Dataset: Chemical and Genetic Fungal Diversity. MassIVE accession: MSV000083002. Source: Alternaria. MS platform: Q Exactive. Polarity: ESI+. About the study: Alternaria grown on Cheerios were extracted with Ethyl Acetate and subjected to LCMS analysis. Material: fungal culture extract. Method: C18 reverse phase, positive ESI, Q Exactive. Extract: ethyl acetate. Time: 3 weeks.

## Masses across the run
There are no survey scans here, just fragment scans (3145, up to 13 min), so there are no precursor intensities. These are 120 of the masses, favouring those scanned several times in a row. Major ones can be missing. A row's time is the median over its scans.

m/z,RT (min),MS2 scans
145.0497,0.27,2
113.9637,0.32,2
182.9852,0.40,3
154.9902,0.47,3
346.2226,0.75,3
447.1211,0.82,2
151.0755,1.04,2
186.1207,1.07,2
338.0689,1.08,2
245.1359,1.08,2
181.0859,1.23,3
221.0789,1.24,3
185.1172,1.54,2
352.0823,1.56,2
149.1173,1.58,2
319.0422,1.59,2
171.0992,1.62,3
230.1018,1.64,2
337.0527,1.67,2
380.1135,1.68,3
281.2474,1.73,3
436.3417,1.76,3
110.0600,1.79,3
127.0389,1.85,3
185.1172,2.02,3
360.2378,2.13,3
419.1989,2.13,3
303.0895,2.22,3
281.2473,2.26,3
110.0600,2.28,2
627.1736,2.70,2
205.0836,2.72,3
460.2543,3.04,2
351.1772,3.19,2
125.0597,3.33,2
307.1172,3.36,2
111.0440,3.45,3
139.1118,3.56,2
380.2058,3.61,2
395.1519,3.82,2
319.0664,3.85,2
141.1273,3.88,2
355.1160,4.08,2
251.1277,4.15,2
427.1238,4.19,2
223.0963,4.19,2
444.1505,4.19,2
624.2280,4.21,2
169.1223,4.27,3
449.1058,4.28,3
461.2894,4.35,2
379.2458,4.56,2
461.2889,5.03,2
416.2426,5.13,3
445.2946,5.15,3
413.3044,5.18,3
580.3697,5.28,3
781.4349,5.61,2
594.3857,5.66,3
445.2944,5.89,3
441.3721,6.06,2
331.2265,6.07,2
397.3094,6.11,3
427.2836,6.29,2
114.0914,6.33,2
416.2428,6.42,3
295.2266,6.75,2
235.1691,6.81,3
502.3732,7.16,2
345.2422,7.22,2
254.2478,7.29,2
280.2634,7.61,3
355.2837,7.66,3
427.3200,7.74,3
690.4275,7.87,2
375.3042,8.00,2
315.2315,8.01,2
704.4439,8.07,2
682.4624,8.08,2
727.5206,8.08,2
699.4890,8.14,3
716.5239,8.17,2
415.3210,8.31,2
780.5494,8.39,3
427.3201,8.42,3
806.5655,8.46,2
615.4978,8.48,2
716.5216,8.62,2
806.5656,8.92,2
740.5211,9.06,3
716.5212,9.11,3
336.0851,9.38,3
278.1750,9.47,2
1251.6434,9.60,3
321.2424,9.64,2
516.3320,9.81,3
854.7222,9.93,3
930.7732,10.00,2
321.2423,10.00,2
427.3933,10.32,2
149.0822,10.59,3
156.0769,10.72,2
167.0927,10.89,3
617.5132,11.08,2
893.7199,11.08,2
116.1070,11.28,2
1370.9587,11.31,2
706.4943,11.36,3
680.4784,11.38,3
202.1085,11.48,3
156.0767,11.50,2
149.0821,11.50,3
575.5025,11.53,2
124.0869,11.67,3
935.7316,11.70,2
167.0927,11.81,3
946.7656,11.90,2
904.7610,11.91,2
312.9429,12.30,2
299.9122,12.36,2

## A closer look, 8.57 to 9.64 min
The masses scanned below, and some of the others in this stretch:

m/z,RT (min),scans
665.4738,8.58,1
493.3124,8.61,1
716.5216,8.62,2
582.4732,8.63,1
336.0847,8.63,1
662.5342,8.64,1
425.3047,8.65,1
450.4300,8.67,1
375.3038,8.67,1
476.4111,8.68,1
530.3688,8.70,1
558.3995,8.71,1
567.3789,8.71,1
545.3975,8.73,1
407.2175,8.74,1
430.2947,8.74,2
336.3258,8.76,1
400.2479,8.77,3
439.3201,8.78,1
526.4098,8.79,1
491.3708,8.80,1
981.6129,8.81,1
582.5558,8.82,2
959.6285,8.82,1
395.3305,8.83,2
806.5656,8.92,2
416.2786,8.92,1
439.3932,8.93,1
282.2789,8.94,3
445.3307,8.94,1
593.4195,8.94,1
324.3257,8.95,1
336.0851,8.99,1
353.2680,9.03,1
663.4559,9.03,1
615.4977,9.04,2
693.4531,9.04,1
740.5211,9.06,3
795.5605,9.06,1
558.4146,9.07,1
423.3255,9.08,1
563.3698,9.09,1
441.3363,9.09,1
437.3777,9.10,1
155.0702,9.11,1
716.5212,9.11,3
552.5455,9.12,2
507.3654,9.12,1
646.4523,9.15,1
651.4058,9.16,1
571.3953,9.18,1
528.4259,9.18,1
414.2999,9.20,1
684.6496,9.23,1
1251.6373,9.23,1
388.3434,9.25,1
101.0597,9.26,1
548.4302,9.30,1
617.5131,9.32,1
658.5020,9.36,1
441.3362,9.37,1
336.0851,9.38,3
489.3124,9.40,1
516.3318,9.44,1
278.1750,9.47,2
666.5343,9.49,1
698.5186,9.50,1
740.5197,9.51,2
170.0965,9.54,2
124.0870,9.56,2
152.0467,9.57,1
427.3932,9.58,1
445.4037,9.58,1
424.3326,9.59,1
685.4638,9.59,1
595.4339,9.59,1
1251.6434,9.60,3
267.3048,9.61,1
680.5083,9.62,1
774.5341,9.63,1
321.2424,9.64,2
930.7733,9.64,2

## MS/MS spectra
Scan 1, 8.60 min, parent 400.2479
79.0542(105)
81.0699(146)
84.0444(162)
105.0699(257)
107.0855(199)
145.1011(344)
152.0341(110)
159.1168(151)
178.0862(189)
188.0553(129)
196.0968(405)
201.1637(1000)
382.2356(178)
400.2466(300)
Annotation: Formula C24H33NO4, ion [M+H]+. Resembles Altersetin (CC=CC=CC1C=CC2CC(C)CCC2C1(C)C(O)=C1C(=O)C(C(C)O)N=C1O) but not peak for peak; possibly an isomer. Alternative with the same formula: CC=CC=CC1C=CC2CC(C)CCC2C1(C)C(=O)c1c(O)[nH]c(C(C)O)c1O. Compound class: Organoheterocyclic compounds > Pyrrolines.

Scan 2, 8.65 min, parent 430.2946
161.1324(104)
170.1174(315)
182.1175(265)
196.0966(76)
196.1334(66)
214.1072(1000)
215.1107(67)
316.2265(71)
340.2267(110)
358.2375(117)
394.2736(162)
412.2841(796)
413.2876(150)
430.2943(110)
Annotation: The precursor loses H2O (water) to 412.2841, H4O2 (two waters) to 394.2736. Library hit: CCC(C)c1c(O)c(C(=O)C2C3C(C)CC(C)CC3C=CC2C2(C)OC2C)c(O)n1C; C26H39NO4; [M+H]+.

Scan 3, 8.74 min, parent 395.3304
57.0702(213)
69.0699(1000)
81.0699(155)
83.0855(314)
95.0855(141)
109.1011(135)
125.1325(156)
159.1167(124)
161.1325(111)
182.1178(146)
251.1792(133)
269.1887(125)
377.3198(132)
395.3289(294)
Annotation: Likely formula C28H42O ([M+H]+, ion C28H43O+). (p = 0.75). Likely class: Steroids and steroid derivatives.
Chance of each structure:
- CC(C)C(C)C=CC(C)C1CC=C2C3=C(CCC21C)C1(C)CCC(O)CC1=CC3 as [M+H]+, p=0.34
- Cerevisterol, CC(C)C(C)C=CC(C)C1CCC2C3=CC(O)C4(O)CC(O)CCC4(C)C3CCC21C as [M+H-2H2O]+, p=0.14
- other, p=0.52

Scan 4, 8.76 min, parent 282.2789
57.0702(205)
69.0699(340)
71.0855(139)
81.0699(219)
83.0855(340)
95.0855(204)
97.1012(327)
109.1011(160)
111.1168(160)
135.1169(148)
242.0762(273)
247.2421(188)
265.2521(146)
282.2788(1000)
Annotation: Peaks explained: 97.1012 C7H13+, 83.0855 C6H11+, 81.0699 C6H9+, 69.0699 C5H9+. Composition C18H36NO+; not identified further. (p = 0.99) Likely class: Fatty Acyls.

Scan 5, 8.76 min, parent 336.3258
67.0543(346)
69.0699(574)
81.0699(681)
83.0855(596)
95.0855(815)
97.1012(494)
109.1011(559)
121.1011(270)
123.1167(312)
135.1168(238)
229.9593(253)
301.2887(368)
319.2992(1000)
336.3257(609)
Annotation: Likely formula C22H41NO ([M+H]+, ion C22H42NO+). (p = 0.93)

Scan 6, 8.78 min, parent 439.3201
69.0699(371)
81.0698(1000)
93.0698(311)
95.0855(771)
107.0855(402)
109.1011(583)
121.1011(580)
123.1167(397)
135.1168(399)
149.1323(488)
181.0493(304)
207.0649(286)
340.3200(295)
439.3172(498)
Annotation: Peaks explained: 95.0855 C7H11+, 81.0698 C6H9+. Composition C29H43O3+; not identified further. (p = 1.00). Likely class: Prenol lipids.
Chance of each structure:
- CC(C)=CCCC(C)=CCCC(C)=CCCC(C)(O)CCC12OC1(C)C(=O)C(C)=C(C)C2=O as [M+H-H2O]+, p=0.18
- CC(C)=CCCC(C)=CCCC(C)=CCCC(C)(O)CCC1=C(C)C(=O)C2(C)OC2(C)C1=O as [M+H-H2O]+, p=0.07
- CC(C)=CCCC(C)=CCCC(C)=CCCC1(C)CCc2c(C=O)c(O)c(C)c(C)c2O1 as [M+H]+, p=0.07
- other, p=0.68

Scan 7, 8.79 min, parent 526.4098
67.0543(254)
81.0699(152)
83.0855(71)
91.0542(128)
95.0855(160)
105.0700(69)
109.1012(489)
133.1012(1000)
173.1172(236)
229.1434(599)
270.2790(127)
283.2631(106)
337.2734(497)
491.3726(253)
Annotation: Assigned ions: 337.2734 C21H37O3+, 229.1434 C12H21O4+, 133.1012 C10H13+. Composition C30H56NO6+; not identified further. (p = 0.99)

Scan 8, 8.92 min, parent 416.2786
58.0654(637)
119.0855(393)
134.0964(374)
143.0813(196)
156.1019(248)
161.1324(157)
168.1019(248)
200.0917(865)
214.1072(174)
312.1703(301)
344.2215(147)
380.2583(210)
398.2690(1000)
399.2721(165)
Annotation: Fragment formulas: 398.2690 C25H36NO3+, 200.0917 C9H14NO4+, 119.0855 C9H11+, 58.0654 C3H8N+. Likely formula C25H37NO4 ([M+H]+, ion C25H38NO4+). (p = 0.99).
Chance of each structure for C25H37NO4 [M+H]+:
- CC1CC(C)C2C(C=CC(C3(C)OC3C)C2C(=O)C2=C(O)C(C(C)C)N(C)C2=O)C1, p=0.27
- other, p=0.73

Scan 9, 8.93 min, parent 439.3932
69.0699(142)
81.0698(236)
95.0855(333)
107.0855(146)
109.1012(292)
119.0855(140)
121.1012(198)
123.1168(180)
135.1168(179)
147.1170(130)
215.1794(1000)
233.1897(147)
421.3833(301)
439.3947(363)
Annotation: Fragments: 215.1794 C16H23+, 95.0855 C7H11+. Best ion formula, uncertain: C31H51O+. (p = 0.82)

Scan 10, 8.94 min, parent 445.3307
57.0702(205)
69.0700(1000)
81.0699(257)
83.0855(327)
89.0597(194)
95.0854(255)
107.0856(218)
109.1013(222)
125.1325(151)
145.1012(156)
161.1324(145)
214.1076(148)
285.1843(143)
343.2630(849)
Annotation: Assigned product ions: 343.2630 C23H35O2+, 69.0700 C5H9+. Composition C28H45O4+; not identified further. (p = 0.93)

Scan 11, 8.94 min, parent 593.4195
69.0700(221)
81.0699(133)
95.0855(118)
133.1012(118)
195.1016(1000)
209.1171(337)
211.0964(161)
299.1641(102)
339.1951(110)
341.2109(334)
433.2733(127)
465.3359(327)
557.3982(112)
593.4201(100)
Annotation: Best ion formula, uncertain: C38H57O5+. (p = 0.76)

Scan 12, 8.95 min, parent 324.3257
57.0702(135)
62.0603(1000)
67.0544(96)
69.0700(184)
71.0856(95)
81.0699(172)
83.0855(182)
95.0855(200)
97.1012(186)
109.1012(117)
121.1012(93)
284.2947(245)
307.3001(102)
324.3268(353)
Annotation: Composition C21H42NO+; not identified further. (p = 0.99)

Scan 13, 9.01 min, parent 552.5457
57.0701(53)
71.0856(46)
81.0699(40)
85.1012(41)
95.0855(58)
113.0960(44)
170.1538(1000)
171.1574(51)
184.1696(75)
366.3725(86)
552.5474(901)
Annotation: Assigned ions: 366.3725 C24H48NO+, 184.1696 C11H22NO+, 170.1538 C10H20NO+, 95.0855 C7H11+, 71.0856 C5H11+, 57.0701 C4H9+. Likely formula C34H69N3O2 ([M+H]+, ion C34H70N3O2+). (p = 0.79). Likely class: Fatty Acyls.
Chance of each structure for C34H69N3O2 [M+H]+:
- CCCCCCCCCCCCCCCCCCCC(=O)NCCCCNCCCNC(=O)CCCCCC (in silico), p=0.12
- other, p=0.88

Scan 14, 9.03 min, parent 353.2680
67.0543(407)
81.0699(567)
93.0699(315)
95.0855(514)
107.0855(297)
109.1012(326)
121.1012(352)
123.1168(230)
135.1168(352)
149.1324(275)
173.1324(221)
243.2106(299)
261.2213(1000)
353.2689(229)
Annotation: Fragment formulas: 261.2213 C18H29O+, 95.0855 C7H11+, 81.0699 C6H9+. Composition C21H37O4+; not identified further. (p = 1.00) Likely class: Fatty Acyls. May be an in-source fragment.

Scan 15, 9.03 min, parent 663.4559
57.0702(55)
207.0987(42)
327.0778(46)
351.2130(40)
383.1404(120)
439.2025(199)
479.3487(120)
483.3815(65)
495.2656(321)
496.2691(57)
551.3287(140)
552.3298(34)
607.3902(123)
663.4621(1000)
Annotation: Assigned product ions: 551.3287 C34H48O4P+, 495.2656 C30H40O4P+, 439.2025 C26H32O4P+. Tentative: Tris(2,4-di-tert-butylphenyl)phosphate (C42H63O4P, [M+H]+), CC(C)(C)c1ccc(OP(=O)(Oc2ccc(C(C)(C)C)cc2C(C)(C)C)Oc2ccc(C(C)(C)C)cc2C(C)(C)C)c(C(C)(C)C)c1, or a close isomer.

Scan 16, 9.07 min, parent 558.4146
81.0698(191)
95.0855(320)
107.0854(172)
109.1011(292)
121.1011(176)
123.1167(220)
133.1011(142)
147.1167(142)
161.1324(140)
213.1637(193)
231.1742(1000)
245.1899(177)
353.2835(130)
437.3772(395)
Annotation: Fragments: 437.3772 C31H49O+, 231.1742 C16H23O+, 109.1011 C8H13+, 95.0855 C7H11+. Composition C34H56NO5+; not identified further. (p = 1.00)

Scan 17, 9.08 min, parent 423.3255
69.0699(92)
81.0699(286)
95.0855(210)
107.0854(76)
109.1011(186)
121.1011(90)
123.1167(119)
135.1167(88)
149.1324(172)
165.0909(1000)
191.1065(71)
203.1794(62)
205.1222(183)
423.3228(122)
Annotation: Composition C29H43O2+; not identified further. (p = 1.00)

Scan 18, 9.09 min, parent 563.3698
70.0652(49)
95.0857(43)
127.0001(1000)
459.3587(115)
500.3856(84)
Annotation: Best ion formula, uncertain: C34H52NaO5+. Another ion of the same compound would help confirm this. (p = 0.72)

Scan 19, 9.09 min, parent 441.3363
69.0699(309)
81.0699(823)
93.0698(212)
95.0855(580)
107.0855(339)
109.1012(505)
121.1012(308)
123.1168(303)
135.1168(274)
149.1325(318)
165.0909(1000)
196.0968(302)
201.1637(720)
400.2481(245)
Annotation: Peaks explained: 201.1637 C15H21+, 165.0909 C10H13O2+, 95.0855 C7H11+, 81.0699 C6H9+. Tentatively Vatiquinone, CC(C)=CCCC(C)=CCCC(C)=CCCC(C)(O)CCC1=C(C)C(=O)C(C)=C(C)C1=O or a related isomer (C29H44O3, [M+H]+). (p = 0.51). Likely class: Prenol lipids.
Chance of each structure for C29H44O3 [M+H]+:
- Vatiquinone, CC(C)=CCCC(C)=CCCC(C)=CCCC(C)(O)CCC1=C(C)C(=O)C(C)=C(C)C1=O, p=0.42
- 13'-hydroxy-alpha-tocotrienol, CC(=CCCC(C)=CCCC(C)=CCCC1(C)CCc2c(C)c(O)c(C)c(C)c2O1)CO, p=0.06
- CC(C)=CCCC(C)=CCCC(C)=CCCC1(C)CCc2c(CO)c(O)c(C)c(C)c2O1, p=0.06
- other, p=0.46

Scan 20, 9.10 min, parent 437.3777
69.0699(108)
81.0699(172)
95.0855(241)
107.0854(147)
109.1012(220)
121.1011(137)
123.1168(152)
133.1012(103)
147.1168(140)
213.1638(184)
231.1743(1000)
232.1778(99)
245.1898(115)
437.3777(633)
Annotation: Assigned product ions: 231.1743 C16H23O+, 213.1638 C16H21+, 109.1012 C8H13+, 95.0855 C7H11+. Composition C31H49O+; not identified further. (p = 0.99)

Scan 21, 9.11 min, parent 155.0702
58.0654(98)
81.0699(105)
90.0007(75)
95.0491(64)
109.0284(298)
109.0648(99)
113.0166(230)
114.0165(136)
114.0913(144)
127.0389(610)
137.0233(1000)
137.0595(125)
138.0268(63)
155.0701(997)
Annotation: Losses from the precursor: H2O to 137.0595, C2H4 to 127.0389, C2H6O to 109.0284, C2H2O3 to 81.0699. Likely formula C8H10O3 ([M+H]+, ion C8H11O3+).

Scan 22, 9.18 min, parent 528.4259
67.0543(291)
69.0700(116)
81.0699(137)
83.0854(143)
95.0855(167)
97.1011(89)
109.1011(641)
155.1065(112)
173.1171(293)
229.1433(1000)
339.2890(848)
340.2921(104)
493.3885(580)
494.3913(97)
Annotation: Likely formula C30H54O6 ([M+NH4]+, ion C30H58NO6+). (p = 0.98) Likely class: Glycerolipids.

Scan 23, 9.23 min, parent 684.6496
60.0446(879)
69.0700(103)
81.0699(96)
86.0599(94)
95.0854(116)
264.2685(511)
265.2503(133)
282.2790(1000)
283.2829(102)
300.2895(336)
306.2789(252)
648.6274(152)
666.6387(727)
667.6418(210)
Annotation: Composition C42H86NO5+; not identified further. (p = 1.00) Likely class: Sphingolipids.

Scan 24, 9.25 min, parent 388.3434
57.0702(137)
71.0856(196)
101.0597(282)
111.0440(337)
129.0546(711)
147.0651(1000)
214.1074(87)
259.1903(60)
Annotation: Di(2-ethylhexyl) adipate, CCCCC(CC)COC(=O)CCCCC(=O)OCC(CC)CCCC; C22H42O4, [M+NH4]+. No standard was run. (p = 0.92).
Chance of each structure for C22H42O4 [M+NH4]+:
- Di(2-ethylhexyl) adipate, CCCCC(CC)COC(=O)CCCCC(=O)OCC(CC)CCCC, p=0.92
- other, p=0.08

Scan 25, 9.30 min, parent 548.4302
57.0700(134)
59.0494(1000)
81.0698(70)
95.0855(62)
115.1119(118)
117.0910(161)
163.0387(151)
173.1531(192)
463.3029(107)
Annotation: Fragment formulas: 173.1531 C10H21O2+, 59.0494 C3H7O+. Best ion formula, uncertain: C33H58NO5+. (p = 0.51)

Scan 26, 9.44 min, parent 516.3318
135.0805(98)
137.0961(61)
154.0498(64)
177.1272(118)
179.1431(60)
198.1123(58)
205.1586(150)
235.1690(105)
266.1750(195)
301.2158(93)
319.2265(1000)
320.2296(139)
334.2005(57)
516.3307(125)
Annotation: Best ion formula, uncertain: C30H46NO6+. (p = 0.90)

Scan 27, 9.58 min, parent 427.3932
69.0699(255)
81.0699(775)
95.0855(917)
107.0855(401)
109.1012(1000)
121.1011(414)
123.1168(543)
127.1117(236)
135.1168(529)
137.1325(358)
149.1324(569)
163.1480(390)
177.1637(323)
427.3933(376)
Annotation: Peaks explained: 109.1012 C8H13+, 95.0855 C7H11+, 81.0699 C6H9+. Composition C30H51O+; not identified further. (p = 1.00) Likely class: Prenol lipids.

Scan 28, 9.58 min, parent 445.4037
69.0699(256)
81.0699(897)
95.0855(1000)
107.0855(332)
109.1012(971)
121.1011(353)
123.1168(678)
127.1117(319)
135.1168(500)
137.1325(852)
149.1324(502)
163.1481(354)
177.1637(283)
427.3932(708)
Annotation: Fragment formulas: 109.1012 C8H13+, 95.0855 C7H11+, 81.0699 C6H9+. Likely formula C30H52O2 ([M+H]+, ion C30H53O2+). (p = 0.73)

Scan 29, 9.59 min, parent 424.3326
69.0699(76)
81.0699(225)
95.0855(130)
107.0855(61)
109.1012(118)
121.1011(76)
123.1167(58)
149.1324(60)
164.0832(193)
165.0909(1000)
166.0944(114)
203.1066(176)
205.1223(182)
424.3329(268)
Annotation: Assigned product ions: 165.0909 C10H13O2+, 81.0699 C6H9+. Level 4: C29H44O2+.

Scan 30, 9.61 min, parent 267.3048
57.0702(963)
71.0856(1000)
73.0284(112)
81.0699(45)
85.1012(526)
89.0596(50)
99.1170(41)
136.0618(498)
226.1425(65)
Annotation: Composition C19H39+; not identified further. (p = 0.95)

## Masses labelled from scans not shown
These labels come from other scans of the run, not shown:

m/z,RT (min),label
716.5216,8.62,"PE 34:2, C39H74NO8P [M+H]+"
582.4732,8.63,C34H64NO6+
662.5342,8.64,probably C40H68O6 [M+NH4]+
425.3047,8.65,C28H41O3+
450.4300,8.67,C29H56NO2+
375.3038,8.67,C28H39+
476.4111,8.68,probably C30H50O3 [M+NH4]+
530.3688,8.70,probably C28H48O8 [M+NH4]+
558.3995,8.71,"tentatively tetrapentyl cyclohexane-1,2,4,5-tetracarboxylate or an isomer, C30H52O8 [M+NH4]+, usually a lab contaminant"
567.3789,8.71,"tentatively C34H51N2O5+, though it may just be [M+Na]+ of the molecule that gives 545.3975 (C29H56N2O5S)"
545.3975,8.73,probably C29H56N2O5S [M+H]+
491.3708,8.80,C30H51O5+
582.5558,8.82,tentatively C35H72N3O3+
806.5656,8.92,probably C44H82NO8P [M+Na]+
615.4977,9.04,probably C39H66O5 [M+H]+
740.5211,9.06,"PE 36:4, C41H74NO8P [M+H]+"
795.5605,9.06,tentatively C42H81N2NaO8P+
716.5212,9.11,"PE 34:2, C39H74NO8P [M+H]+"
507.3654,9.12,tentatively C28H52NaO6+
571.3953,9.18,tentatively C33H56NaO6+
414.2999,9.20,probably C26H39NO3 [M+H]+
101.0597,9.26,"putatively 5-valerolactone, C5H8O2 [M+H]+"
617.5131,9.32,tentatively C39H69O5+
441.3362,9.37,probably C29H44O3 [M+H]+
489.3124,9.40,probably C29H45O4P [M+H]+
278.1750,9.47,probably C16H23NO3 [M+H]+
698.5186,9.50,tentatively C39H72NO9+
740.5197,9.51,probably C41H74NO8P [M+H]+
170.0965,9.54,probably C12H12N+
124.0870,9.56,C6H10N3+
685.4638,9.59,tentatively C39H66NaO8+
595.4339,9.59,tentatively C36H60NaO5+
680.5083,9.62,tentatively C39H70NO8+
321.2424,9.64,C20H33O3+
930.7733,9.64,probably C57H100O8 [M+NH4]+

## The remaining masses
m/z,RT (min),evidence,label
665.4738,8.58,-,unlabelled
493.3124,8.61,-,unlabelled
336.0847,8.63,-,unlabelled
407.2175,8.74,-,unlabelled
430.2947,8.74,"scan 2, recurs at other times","putatively CCC(C)c1c(O)c(C(=O)C2C3C(C)CC(C)CC3C=CC2C2(C)OC2C)c(O)n1C, C26H39NO4 [M+H]+ (perhaps background, or a peak's tail)"
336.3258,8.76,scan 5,probably C22H41NO [M+H]+
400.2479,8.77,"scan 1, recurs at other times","tentatively Altersetin or an isomer, C24H33NO4 [M+H]+ (perhaps background, or a peak's tail)"
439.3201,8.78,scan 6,C29H43O3+
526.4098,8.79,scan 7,C30H56NO6+
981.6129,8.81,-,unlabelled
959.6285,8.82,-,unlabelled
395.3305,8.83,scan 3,probably C28H42O [M+H]+
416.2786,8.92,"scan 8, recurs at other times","probably C25H37NO4 [M+H]+ (perhaps background, or a peak's tail)"
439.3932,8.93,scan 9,tentatively C31H51O+
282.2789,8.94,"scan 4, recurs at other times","C18H36NO+ (perhaps background, or a peak's tail)"
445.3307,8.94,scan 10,C28H45O4+
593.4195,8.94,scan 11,tentatively C38H57O5+
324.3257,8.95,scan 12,C21H42NO+
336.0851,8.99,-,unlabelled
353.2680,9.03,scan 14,C21H37O4+
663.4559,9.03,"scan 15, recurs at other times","tentatively Tris(2,4-di-tert-butylphenyl)phosphate or an isomer, C42H63O4P [M+H]+, usually a lab contaminant (perhaps background, or a peak's tail)"
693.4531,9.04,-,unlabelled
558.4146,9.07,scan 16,C34H56NO5+
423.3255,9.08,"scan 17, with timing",probably [M+H-H2O]+ of the molecule that gives 441.3363 (tentatively Vatiquinone or an isomer)
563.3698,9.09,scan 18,tentatively C34H52NaO5+
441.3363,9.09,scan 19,"tentatively Vatiquinone or an isomer, C29H44O3 [M+H]+"
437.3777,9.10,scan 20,C31H49O+
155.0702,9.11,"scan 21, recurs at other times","probably C8H10O3 [M+H]+ (perhaps background, or a peak's tail)"
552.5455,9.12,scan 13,probably C34H69N3O2 [M+H]+
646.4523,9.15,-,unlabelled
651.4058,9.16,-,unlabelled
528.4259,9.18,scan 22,probably C30H54O6 [M+NH4]+
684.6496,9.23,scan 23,C42H86NO5+
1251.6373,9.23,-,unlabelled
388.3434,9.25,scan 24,"Di(2-ethylhexyl) adipate, C22H42O4 [M+NH4]+, usually a lab contaminant"
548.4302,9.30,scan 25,tentatively C33H58NO5+
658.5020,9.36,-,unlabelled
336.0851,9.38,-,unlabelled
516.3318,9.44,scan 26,tentatively C30H46NO6+
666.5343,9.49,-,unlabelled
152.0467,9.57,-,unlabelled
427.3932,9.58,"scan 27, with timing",probably [M+H-H2O]+ of the molecule that gives 445.4037 (C30H52O2)
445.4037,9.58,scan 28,probably C30H52O2 [M+H]+
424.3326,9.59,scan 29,C29H44O2+
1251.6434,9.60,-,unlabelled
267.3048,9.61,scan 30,C19H39+
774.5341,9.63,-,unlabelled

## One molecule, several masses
- At 9.09 min, 2 masses probably come from one molecule, tentatively Vatiquinone or an isomer (C29H44O3): 441.3363 [M+H]+ and 423.3255 [M+H-H2O]+.
- At 9.58 min, 2 masses probably come from one molecule, C30H52O2: 445.4037 [M+H]+ and 427.3932 [M+H-H2O]+.